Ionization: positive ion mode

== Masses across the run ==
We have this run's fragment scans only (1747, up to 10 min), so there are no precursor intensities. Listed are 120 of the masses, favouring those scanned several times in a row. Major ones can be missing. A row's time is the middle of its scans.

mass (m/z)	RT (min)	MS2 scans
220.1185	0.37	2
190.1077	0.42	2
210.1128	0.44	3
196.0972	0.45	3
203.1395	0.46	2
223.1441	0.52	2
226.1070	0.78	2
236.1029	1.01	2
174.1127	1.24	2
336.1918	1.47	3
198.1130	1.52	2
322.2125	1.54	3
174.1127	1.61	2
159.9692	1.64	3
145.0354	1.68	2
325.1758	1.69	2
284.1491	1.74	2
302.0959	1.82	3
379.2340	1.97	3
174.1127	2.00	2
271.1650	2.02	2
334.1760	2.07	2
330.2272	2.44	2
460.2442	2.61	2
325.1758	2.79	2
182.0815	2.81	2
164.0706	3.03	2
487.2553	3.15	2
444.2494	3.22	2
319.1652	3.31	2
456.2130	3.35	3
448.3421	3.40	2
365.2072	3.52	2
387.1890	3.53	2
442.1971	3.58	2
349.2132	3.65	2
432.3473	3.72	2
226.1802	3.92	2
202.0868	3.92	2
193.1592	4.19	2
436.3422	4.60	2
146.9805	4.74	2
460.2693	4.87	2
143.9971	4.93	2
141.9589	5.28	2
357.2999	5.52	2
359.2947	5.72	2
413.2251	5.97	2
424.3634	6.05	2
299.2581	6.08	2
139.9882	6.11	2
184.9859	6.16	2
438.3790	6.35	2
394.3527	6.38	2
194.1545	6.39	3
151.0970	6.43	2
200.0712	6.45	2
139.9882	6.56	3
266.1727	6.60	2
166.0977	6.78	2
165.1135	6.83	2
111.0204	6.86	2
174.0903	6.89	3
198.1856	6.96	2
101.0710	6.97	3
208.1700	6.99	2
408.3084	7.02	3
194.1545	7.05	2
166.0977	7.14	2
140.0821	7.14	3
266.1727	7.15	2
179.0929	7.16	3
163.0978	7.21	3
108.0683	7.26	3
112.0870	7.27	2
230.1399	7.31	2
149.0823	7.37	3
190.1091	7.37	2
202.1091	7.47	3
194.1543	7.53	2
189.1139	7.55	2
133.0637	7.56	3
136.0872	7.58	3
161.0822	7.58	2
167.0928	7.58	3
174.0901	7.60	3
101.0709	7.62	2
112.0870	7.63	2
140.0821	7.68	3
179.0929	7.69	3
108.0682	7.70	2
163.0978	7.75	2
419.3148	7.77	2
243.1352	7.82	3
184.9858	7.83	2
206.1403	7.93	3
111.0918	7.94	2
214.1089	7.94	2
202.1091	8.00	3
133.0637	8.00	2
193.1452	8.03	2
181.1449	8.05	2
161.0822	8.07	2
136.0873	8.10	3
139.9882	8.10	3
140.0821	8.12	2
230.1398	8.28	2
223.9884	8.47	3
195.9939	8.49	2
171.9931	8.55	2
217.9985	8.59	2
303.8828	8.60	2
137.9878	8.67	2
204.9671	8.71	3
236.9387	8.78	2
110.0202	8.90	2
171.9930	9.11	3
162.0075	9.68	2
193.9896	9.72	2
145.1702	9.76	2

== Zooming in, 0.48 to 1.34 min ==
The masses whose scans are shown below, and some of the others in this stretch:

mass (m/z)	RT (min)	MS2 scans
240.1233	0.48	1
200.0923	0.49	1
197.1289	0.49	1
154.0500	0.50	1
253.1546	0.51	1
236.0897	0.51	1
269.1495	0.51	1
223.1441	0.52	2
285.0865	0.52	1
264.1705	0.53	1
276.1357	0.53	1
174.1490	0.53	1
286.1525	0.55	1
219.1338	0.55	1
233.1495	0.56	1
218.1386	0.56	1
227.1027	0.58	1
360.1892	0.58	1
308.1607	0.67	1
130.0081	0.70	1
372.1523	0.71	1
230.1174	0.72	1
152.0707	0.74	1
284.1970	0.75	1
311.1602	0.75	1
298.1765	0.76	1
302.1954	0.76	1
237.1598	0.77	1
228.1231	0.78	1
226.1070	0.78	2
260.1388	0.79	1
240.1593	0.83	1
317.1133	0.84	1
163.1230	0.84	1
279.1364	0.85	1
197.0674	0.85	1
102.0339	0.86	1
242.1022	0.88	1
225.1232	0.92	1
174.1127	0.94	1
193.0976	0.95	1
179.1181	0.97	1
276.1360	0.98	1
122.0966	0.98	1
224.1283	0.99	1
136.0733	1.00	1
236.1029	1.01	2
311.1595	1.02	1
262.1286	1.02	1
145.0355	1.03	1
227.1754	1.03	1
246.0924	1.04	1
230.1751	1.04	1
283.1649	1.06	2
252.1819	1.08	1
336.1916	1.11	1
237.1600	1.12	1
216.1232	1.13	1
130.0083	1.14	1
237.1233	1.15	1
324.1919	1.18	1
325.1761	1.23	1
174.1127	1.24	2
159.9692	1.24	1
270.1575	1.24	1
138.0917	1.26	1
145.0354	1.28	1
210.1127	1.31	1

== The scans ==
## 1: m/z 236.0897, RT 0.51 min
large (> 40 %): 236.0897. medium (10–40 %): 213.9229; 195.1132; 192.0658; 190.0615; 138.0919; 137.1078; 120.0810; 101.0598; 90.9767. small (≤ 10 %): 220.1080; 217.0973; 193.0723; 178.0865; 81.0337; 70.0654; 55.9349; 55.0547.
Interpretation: Composition C10H15NNaO4+; not identified further. Another ion of the same compound would help confirm this.

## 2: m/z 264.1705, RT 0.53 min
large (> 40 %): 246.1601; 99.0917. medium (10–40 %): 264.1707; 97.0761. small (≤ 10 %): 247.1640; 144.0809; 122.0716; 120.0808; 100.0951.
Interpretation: C14H22N3O2+; most likely C14H21N3O2 as [M+H]+. No structure assigned.
Peak assignments: 97.0761 C5H9N2+ (C9H13NO2 lost); 99.0917 C5H11N2+ (C9H11NO2 lost); 120.0808 C8H10N+ (C6H12N2O2 lost); 122.0716 C6H8N3+ (C8H14O2 lost); 144.0809 C10H10N+ (C4H12N2O2 lost); 246.1601 C14H20N3O+ (H2O lost); 264.1707 precursor

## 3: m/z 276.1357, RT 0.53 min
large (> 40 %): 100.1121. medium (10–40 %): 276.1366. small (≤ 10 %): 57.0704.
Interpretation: Low-mass fragments fit 100.1121 C6H14N+, 57.0704 C4H9+. Formula candidates: C12H23NO4P+ 0.45.

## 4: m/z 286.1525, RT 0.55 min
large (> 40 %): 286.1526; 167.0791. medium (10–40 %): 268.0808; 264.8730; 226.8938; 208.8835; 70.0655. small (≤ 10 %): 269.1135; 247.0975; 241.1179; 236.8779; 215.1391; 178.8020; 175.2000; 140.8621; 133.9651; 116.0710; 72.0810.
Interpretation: Comes out with scan 2, and together they fit one molecule, C14H21N3O2, as [M+H]+ there and [M+Na]+ here. Going by this scan only: Low-mass fragments fit 116.0710 C5H10NO2+, 72.0810 C4H10N+, 70.0655 C4H8N+.

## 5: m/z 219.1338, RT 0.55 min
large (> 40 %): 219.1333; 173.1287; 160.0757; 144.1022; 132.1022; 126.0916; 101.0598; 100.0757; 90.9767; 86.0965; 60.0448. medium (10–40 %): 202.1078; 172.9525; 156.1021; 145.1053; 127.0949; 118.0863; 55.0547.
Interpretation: C9H19N2O4+; most likely C9H18N2O4 as [M+H]+. No structure assigned. Likely class: Carboxylic acids and derivatives.
Peak assignments: 55.0547 C4H7+ (C5H12N2O4 lost); 60.0448 C2H6NO+ (C7H13NO3 lost); 86.0965 C5H12N+ (C4H7NO4 lost); 100.0757 C5H10NO+ (C4H9NO3 lost); 101.0598 C5H9O2+ (C4H10N2O2 lost); 118.0863 C5H12NO2+ (C4H7NO2 lost); 126.0916 C7H12NO+ (C2H7NO3 lost); 132.1022 C6H14NO2+ (C3H5NO2 lost); 144.1022 C7H14NO2+ (C2H5NO2 lost); 156.1021 C8H14NO2+ (CH5NO2 lost); 173.1287 C8H17N2O2+ (CH2O2 lost); 202.1078 C9H16NO4+ (NH3 lost); 219.1333 precursor

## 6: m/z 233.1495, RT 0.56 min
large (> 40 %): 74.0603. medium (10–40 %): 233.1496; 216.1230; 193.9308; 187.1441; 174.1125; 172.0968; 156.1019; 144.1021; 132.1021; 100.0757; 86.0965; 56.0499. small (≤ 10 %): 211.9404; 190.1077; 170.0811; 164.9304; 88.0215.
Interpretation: C10H21N2O4+; most likely C10H20N2O4 as [M+H]+. No structure assigned. Likely class: Carboxylic acids and derivatives.
Structure candidates for C10H20N2O4 [M+H]+, most likely first: Threonylleucine, CC(C)CC(NC(=O)C(N)C(C)O)C(=O)O (0.06); Thr-Ile, CCC(C)C(NC(=O)C(N)C(C)O)C(=O)O (0.04); none of these (0.90)
Peak assignments: 56.0499 C3H6N+ (C7H15NO4 lost); 74.0603 C3H8NO+ (C7H13NO3 lost); 86.0965 C5H12N+ (C5H9NO4 lost); 100.0757 C5H10NO+ (C5H11NO3 lost); 132.1021 C6H14NO2+ (C4H7NO2 lost); 144.1021 C7H14NO2+ (C3H7NO2 lost); 156.1019 C8H14NO2+ (C2H7NO2 lost); 170.0811 C8H12NO3+; 172.0968 C8H14NO3+ (C2H7NO lost); 174.1125 C8H16NO3+ (C2H5NO lost); 187.1441 C9H19N2O2+ (CH2O2 lost); 190.1077 C8H16NO4+ (C2H5N lost); 216.1230 C10H18NO4+ (NH3 lost); 233.1496 precursor

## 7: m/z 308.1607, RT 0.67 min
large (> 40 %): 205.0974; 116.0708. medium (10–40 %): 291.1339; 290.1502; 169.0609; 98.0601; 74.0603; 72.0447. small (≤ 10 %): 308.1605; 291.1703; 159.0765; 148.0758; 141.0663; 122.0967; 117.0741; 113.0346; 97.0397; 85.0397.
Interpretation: C15H22N3O4+; most likely C15H21N3O4 as [M+H]+. No structure assigned. Likely class: Carboxylic acids and derivatives.
Peak assignments: 72.0447 C3H6NO+; 74.0603 C3H8NO+; 85.0397 C3H5N2O+; 97.0397 C4H5N2O+; 98.0601 C5H8NO+; 113.0346 C4H5N2O2+ (C11H17NO2 lost); 116.0708 C5H10NO2+ (C10H12N2O2 lost); 122.0967 C8H12N+ (C7H10N2O4 lost); 141.0663 C6H9N2O2+ (C9H13NO2 lost); 148.0758 C9H10NO+ (C6H12N2O3 lost); 159.0765 C6H11N2O3+ (C9H11NO lost); 169.0609 C7H9N2O3+ (C8H13NO lost); 205.0974 C11H13N2O2+ (C4H9NO2 lost); 290.1502 C15H20N3O3+ (H2O lost); 291.1339 C15H19N2O4+ (NH3 lost); 308.1605 precursor

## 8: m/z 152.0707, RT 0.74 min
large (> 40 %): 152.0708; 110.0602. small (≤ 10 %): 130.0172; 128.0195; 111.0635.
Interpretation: Best structure, with high confidence: Acetaminophen, CC(=O)Nc1ccc(O)cc1 (C8H9NO2, [M+H]+). Likely class: Phenols.
Structure candidates for C8H9NO2 [M+H]+, most likely first: Acetaminophen, CC(=O)Nc1ccc(O)cc1 (0.95); none of these (0.05)
Peak assignments: 110.0602 C6H8NO+ (C2H2O lost); 152.0708 precursor

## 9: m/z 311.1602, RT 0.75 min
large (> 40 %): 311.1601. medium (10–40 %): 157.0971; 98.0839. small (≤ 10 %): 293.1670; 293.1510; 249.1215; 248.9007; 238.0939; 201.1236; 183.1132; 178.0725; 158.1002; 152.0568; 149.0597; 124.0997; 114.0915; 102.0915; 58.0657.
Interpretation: Tentative composition C15H23N2O5+.
Peak assignments: 58.0657 C3H8N+; 102.0915 C5H12NO+; 114.0915 C6H12NO+ (C9H11NO4 lost); 149.0597 C9H9O2+ (C6H14N2O3 lost); 157.0971 C7H13N2O2+ (C8H10O3 lost); 183.1132 C9H15N2O2+ (C6H8O3 lost); 201.1236 C9H17N2O3+ (C6H6O2 lost); 311.1601 precursor

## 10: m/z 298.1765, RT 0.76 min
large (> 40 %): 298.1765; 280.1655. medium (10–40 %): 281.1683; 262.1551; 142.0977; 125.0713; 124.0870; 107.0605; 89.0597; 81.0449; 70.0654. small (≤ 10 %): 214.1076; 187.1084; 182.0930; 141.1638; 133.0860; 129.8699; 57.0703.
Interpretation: C14H24N3O4+; most likely C14H23N3O4 as [M+H]+. No structure assigned. Likely class: Fatty Acyls.
Structure candidates for C14H23N3O4 [M+H]+, most likely first: O=C(O)CCCCCCC(=O)NC(CO)Cc1cnc[nH]1 (in silico) (0.20); none of these (0.80)
Peak assignments: 57.0703 C4H9+; 70.0654 C4H8N+; 81.0449 C4H5N2+; 107.0605 C6H7N2+ (C8H17NO4 lost); 124.0870 C6H10N3+ (C8H14O4 lost); 125.0713 C6H9N2O+ (C8H15NO3 lost); 141.1638 C10H21+ (C4H3N3O4 lost); 142.0977 C6H12N3O+ (C8H12O3 lost); 182.0930 C8H12N3O2+ (C6H12O2 lost); 187.1084 C8H15N2O3+ (C6H9NO lost); 214.1076 C10H16NO4+ (C4H8N2 lost); 262.1551 C14H20N3O2+ (2 H2O lost); 280.1655 C14H22N3O3+ (H2O lost); 298.1765 precursor

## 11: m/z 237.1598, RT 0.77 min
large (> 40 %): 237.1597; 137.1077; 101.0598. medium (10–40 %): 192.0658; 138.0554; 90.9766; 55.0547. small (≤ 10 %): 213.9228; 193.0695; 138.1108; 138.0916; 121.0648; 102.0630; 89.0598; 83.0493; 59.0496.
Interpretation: Composition C13H21N2O2+; not identified further.
Peak assignments: 55.0547 C4H7+ (C9H14N2O2 lost); 59.0496 C3H7O+ (C10H14N2O lost); 83.0493 C5H7O+ (C8H14N2O lost); 101.0598 C5H9O2+ (C8H12N2 lost); 121.0648 C8H9O+ (C5H12N2O lost); 137.1077 C8H13N2+ (C5H8O2 lost); 138.0554 C7H8NO2+ (C6H13N lost); 138.0916 C8H12NO+ (C5H9NO lost); 237.1597 precursor

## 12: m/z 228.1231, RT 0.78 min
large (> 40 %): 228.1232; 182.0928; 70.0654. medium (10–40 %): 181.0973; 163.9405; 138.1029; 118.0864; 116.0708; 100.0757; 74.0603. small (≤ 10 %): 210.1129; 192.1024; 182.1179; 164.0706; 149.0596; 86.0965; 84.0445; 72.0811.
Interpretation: Composition C11H18NO4+; not identified further. Likely class: Carboxylic acids and derivatives.
Peak assignments: 70.0654 C4H8N+ (C7H10O4 lost); 72.0811 C4H10N+ (C7H8O4 lost); 74.0603 C3H8NO+ (C8H10O3 lost); 84.0445 C4H6NO+ (C7H12O3 lost); 86.0965 C5H12N+ (C6H6O4 lost); 100.0757 C5H10NO+ (C6H8O3 lost); 116.0708 C5H10NO2+ (C6H8O2 lost); 118.0864 C5H12NO2+ (C6H6O2 lost); 149.0596 C9H9O2+; 164.0706 C9H10NO2+; 182.1179 C10H16NO2+ (CH2O2 lost); 192.1024 C11H14NO2+ (2 H2O lost); 210.1129 C11H16NO3+ (H2O lost); 228.1232 precursor

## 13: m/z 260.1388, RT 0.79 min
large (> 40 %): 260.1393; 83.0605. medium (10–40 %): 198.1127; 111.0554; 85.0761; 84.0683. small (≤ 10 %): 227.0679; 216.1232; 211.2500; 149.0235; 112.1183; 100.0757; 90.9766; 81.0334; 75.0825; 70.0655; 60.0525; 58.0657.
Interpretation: Tentative composition C14H18N3O2+.
Peak assignments: 58.0657 C3H8N+; 70.0655 C4H8N+ (C10H10N2O2 lost); 81.0334 C5H5O+ (C9H13N3O lost); 83.0605 C4H7N2+ (C10H11NO2 lost); 85.0761 C4H9N2+ (C10H9NO2 lost); 100.0757 C5H10NO+ (C9H8N2O lost); 111.0554 C5H7N2O+ (C9H11NO lost); 260.1393 precursor

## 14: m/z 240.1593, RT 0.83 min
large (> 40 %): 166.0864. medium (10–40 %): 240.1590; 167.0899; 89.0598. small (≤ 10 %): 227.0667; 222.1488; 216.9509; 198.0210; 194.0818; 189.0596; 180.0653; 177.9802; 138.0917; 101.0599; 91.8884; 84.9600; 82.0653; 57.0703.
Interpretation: C13H22NO3+; most likely C13H21NO3 as [M+H]+. No structure assigned.
Structure candidates for C13H21NO3 [M+H]+, most likely first: 4-[2-(tert-butylamino)-1-hydroxypropyl]benzene-1,2-diol, CC(NC(C)(C)C)C(O)c1ccc(O)c(O)c1 (0.23); Cc1c(C(O)CNC(C)(C)C)ccc(O)c1O (0.03); Salbutamol, CC(C)(C)NCC(O)c1ccc(O)c(CO)c1 (0.03); none of these (0.71)
Peak assignments: 57.0703 C4H9+ (C9H13NO3 lost); 82.0653 C5H8N+ (C8H14O3 lost); 101.0599 C5H9O2+ (C8H13NO lost); 138.0917 C8H12NO+ (C5H10O2 lost); 166.0864 C9H12NO2+ (C4H10O lost); 222.1488 C13H20NO2+ (H2O lost); 240.1590 precursor

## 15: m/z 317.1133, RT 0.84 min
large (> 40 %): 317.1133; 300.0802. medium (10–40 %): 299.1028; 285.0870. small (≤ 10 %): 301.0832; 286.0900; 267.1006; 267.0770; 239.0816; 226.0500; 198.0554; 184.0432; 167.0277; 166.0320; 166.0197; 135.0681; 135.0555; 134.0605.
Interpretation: Precursor loses H2O to 299.1028, CH4O to 285.0870.

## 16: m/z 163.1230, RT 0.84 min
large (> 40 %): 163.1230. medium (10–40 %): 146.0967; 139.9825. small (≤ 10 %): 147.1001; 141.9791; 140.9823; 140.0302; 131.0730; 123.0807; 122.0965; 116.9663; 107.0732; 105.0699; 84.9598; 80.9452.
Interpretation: Tentative composition C10H15N2+.

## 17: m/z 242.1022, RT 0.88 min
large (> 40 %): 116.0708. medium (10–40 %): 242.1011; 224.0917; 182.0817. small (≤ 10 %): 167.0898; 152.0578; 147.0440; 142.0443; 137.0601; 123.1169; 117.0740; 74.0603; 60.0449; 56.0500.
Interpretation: C11H16NO5+; most likely C11H15NO5 as [M+H]+. No structure assigned.
Peak assignments: 56.0500 C3H6N+ (C8H10O5 lost); 60.0449 C2H6NO+ (C9H10O4 lost); 74.0603 C3H8NO+ (C8H8O4 lost); 116.0708 C5H10NO2+ (C6H6O3 lost); 123.1169 C9H15+ (C2HNO5 lost); 137.0601 C8H9O2+ (C3H7NO3 lost); 147.0440 C9H7O2+; 182.0817 C9H12NO3+ (C2H4O2 lost); 224.0917 C11H14NO4+ (H2O lost); 242.1011 precursor

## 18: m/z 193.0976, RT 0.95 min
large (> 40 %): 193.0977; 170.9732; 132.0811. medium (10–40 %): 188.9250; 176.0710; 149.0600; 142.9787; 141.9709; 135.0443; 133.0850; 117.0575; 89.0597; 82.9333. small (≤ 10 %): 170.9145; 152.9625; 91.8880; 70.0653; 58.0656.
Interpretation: Tentative composition C10H13N2O2+. Possibly formed in the source.
Peak assignments: 58.0656 C3H8N+ (C7H5NO2 lost); 70.0653 C4H8N+ (C6H5NO2 lost); 117.0575 C8H7N+•; 132.0811 C9H10N+ (CH3NO2 lost); 135.0443 C8H7O2+ (C2H6N2 lost); 149.0600 C9H9O2+ (CH4N2 lost); 176.0710 C10H10NO2+ (NH3 lost); 193.0977 precursor

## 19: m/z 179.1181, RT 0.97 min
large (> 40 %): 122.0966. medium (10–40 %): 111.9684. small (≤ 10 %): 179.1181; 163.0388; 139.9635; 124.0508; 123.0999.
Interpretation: Composition C10H15N2O+; not identified further. Likely class: Benzene and substituted derivatives.
Peak assignments: 122.0966 C8H12N+ (C2H3NO lost); 179.1181 precursor

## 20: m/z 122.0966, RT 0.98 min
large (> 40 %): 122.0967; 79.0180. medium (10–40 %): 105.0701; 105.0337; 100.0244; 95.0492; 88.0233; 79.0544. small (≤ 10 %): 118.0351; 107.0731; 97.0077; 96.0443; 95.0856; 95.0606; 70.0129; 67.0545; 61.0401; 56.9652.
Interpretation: Tentative composition C8H12N+. A better scan would help confirm this.

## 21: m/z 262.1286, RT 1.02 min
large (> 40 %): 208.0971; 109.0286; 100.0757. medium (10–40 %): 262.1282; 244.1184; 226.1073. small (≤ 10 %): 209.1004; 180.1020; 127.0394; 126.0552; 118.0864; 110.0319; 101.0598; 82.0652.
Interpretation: C11H20NO6+; most likely C11H19NO6 as [M+H]+. No structure assigned.
Structure candidates for C11H19NO6 [M+H]+, most likely first: CC(O)(CC(=O)O)CC(=O)NCCCCC(=O)O (in silico) (0.14); none of these (0.86)
Peak assignments: 82.0652 C5H8N+ (C6H12O6 lost); 100.0757 C5H10NO+ (C6H10O5 lost); 101.0598 C5H9O2+ (C6H11NO4 lost); 109.0286 C6H5O2+; 118.0864 C5H12NO2+ (C6H8O4 lost); 126.0552 C6H8NO2+ (C5H12O4 lost); 127.0394 C6H7O3+ (C5H13NO3 lost); 180.1020 C10H14NO2+; 208.0971 C11H14NO3+ (3 H2O lost); 226.1073 C11H16NO4+ (2 H2O lost); 244.1184 C11H18NO5+ (H2O lost); 262.1282 precursor

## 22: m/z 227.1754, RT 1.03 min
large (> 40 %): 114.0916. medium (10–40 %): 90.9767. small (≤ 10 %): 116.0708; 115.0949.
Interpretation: Composition C12H23N2O2+; not identified further.
Peak assignments: 114.0916 C6H12NO+ (C6H11NO lost); 116.0708 C5H10NO2+ (C7H13N lost)

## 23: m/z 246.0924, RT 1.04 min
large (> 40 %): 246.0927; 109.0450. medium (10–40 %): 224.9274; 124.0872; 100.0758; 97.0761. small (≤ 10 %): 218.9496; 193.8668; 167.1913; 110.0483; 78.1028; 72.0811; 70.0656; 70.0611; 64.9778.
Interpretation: Low-mass fragments fit 124.0872 C6H10N3+, 100.0758 C5H10NO+, 97.0761 C5H9N2+, 72.0811 C4H10N+, 70.0656 C4H8N+.

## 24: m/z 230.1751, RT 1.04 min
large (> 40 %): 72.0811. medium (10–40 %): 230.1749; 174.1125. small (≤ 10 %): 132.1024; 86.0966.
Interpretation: C12H24NO3+; most likely C12H23NO3 as [M+H]+. No structure assigned. Likely class: Carboxylic acids and derivatives.
Peak assignments: 72.0811 C4H10N+ (C8H14O3 lost); 86.0966 C5H12N+ (C7H12O3 lost); 132.1024 C6H14NO2+ (C6H10O lost); 174.1125 C8H16NO3+ (C4H8 lost); 230.1749 precursor

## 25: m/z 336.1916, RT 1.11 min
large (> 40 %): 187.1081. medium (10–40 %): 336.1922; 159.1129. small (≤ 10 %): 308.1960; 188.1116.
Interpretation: C17H26N3O4+; most likely C17H25N3O4 as [M+H]+. No structure assigned.
Peak assignments: 159.1129 C7H15N2O2+ (C10H11NO2 lost); 187.1081 C8H15N2O3+ (C9H11NO lost); 336.1922 precursor

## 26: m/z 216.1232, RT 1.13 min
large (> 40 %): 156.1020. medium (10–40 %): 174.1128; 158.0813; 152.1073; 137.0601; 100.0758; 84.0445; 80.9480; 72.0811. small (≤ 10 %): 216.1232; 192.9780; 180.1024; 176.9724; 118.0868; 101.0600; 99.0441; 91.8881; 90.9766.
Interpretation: C10H18NO4+; most likely C10H17NO4 as [M+H]+. No structure assigned.
Peak assignments: 72.0811 C4H10N+ (C6H8O4 lost); 84.0445 C4H6NO+ (C6H12O3 lost); 99.0441 C5H7O2+ (C5H11NO2 lost); 100.0758 C5H10NO+ (C5H8O3 lost); 101.0600 C5H9O2+ (C5H9NO2 lost); 118.0868 C5H12NO2+ (C5H6O2 lost); 137.0601 C8H9O2+; 152.1073 C9H14NO+ (CH2O2 + H2O lost); 156.1020 C8H14NO2+ (C2H4O2 lost); 158.0813 C7H12NO3+ (C3H6O lost); 174.1128 C8H16NO3+ (C2H2O lost); 180.1024 C10H14NO2+ (2 H2O lost); 216.1232 precursor

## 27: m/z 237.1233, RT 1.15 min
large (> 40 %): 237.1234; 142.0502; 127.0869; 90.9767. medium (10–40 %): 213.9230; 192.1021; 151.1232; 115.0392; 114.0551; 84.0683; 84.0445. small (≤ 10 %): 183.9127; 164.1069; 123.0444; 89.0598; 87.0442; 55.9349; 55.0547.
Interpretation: C12H17N2O3+; most likely C12H16N2O3 as [M+H]+. No structure assigned. Likely class: Carboxylic acids and derivatives. A better scan would help confirm this.
Peak assignments: 55.0547 C4H7+ (C8H10N2O3 lost); 84.0445 C4H6NO+ (C8H11NO2 lost); 87.0442 C4H7O2+ (C8H10N2O lost); 114.0551 C5H8NO2+ (C7H9NO lost); 115.0392 C5H7O3+ (C7H10N2 lost); 123.0444 C7H7O2+ (C5H10N2O lost); 127.0869 C6H11N2O+ (C6H6O2 lost); 142.0502 C6H8NO3+ (C6H9N lost); 151.1232 C9H15N2+ (C3H2O3 lost); 164.1069 C10H14NO+ (C2H3NO2 lost); 192.1021 C11H14NO2+ (CH3NO lost); 237.1234 precursor

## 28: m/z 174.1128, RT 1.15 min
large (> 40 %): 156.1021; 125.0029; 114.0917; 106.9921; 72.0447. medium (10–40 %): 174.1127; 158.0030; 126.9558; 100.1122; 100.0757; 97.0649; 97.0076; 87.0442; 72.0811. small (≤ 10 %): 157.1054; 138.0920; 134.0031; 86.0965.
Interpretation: Composition C8H16NO3+; not identified further. Possibly formed in the source.
Peak assignments: 72.0447 C3H6NO+ (C5H10O2 lost); 72.0811 C4H10N+ (C4H6O3 lost); 86.0965 C5H12N+ (C3H4O3 lost); 87.0442 C4H7O2+ (C4H9NO lost); 97.0649 C6H9O+ (C2H7NO2 lost); 100.0757 C5H10NO+ (C3H6O2 lost); 100.1122 C6H14N+ (C2H2O3 lost); 114.0917 C6H12NO+ (C2H4O2 lost); 138.0920 C8H12NO+ (2 H2O lost); 156.1021 C8H14NO2+ (H2O lost); 174.1127 precursor

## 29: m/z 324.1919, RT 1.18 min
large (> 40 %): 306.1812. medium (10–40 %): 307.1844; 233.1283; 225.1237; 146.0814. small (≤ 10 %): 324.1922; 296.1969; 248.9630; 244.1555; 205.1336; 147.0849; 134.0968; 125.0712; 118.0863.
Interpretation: Tentative composition C16H26N3O4+.
Peak assignments: 118.0863 C5H12NO2+; 125.0712 C6H9N2O+ (C10H17NO3 lost); 134.0968 C9H12N+ (C7H14N2O4 lost); 146.0814 C6H12NO3+ (C10H14N2O lost); 205.1336 C12H17N2O+ (C4H9NO3 lost); 225.1237 C11H17N2O3+ (C5H9NO lost); 233.1283 C13H17N2O2+ (C3H9NO2 lost); 244.1555 C12H22NO4+ (C4H4N2 lost); 296.1969 C15H26N3O3+ (CO lost); 306.1812 C16H24N3O3+ (H2O lost); 324.1922 precursor

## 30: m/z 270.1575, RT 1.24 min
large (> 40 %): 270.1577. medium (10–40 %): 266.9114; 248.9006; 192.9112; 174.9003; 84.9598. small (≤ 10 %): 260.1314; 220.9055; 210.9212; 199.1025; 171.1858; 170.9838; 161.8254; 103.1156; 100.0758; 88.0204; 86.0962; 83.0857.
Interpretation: Low-mass fragments fit 100.0758 C5H10NO+, 86.0962 C5H12N+, 83.0857 C6H11+.

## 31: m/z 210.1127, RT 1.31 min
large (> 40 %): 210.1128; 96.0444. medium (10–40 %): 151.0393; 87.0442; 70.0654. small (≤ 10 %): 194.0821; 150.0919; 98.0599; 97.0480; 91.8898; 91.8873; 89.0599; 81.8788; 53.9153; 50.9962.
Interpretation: C11H16NO3+; most likely C11H15NO3 as [M+H]+. No structure assigned.
Peak assignments: 70.0654 C4H8N+ (C7H8O3 lost); 87.0442 C4H7O2+ (C7H9NO lost); 96.0444 C5H6NO+ (C6H10O2 lost); 98.0599 C5H8NO+ (C6H8O2 lost); 150.0919 C9H12NO+ (C2H4O2 lost); 151.0393 C8H7O3+ (C3H9N lost); 194.0821 C10H12NO3+ (CH4 lost); 210.1128 precursor

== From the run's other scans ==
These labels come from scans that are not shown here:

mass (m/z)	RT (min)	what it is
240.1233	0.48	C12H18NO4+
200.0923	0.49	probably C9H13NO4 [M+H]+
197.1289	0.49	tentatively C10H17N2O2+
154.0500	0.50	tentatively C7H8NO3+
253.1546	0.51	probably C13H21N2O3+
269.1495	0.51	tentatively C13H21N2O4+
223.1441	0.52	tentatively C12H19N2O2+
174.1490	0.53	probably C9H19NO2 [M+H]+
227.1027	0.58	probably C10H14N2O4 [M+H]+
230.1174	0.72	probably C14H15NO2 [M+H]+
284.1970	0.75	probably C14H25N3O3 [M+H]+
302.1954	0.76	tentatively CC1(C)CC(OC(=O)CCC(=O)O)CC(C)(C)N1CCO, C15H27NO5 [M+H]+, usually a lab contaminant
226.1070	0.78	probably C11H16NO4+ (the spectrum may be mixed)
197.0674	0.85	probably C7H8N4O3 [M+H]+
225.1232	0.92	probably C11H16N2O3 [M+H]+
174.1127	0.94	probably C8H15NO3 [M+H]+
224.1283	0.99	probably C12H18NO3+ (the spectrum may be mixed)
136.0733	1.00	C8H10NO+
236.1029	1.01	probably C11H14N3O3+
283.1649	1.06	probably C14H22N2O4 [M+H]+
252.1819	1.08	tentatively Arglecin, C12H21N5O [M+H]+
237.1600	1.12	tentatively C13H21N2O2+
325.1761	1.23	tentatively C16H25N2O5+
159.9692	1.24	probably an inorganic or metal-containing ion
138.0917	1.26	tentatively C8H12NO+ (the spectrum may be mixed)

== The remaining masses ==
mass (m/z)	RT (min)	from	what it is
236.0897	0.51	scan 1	probably C10H15NNaO4+
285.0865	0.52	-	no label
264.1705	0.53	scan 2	probably C14H21N3O2 [M+H]+
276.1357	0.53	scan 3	no label
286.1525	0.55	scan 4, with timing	probably [M+Na]+ of the molecule that gives 264.1705 (C14H21N3O2)
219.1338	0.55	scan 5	probably C9H18N2O4 [M+H]+
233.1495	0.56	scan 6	probably C10H20N2O4 [M+H]+
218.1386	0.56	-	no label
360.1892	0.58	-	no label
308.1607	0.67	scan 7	probably C15H21N3O4 [M+H]+
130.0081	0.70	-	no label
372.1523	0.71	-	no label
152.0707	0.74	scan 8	Acetaminophen, C8H9NO2 [M+H]+
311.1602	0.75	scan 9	tentatively C15H23N2O5+
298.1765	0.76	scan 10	probably C14H23N3O4 [M+H]+
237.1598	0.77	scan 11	C13H21N2O2+
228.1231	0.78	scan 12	C11H18NO4+
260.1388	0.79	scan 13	tentatively C14H18N3O2+
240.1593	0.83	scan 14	probably C13H21NO3 [M+H]+
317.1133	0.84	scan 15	no label
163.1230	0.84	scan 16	tentatively C10H15N2+
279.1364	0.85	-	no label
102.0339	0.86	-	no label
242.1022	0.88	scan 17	probably C11H15NO5 [M+H]+
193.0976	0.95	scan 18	tentatively C10H13N2O2+
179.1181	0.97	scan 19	C10H15N2O+
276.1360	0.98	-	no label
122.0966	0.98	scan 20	tentatively C8H12N+
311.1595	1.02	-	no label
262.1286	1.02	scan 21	probably C11H19NO6 [M+H]+
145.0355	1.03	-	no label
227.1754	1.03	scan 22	C12H23N2O2+
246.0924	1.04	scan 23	no label
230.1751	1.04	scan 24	probably C12H23NO3 [M+H]+
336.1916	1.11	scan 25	probably C17H25N3O4 [M+H]+
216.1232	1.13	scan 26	probably C10H17NO4 [M+H]+
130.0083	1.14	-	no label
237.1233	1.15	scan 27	probably C12H16N2O3 [M+H]+
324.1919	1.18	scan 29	tentatively C16H26N3O4+
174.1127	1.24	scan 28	C8H16NO3+
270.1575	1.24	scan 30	no label
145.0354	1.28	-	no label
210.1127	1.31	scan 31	probably C11H15NO3 [M+H]+

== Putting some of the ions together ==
- At 0.53 min, 2 masses probably come from one molecule, C14H21N3O2: 264.1705 [M+H]+ and 286.1525 [M+Na]+.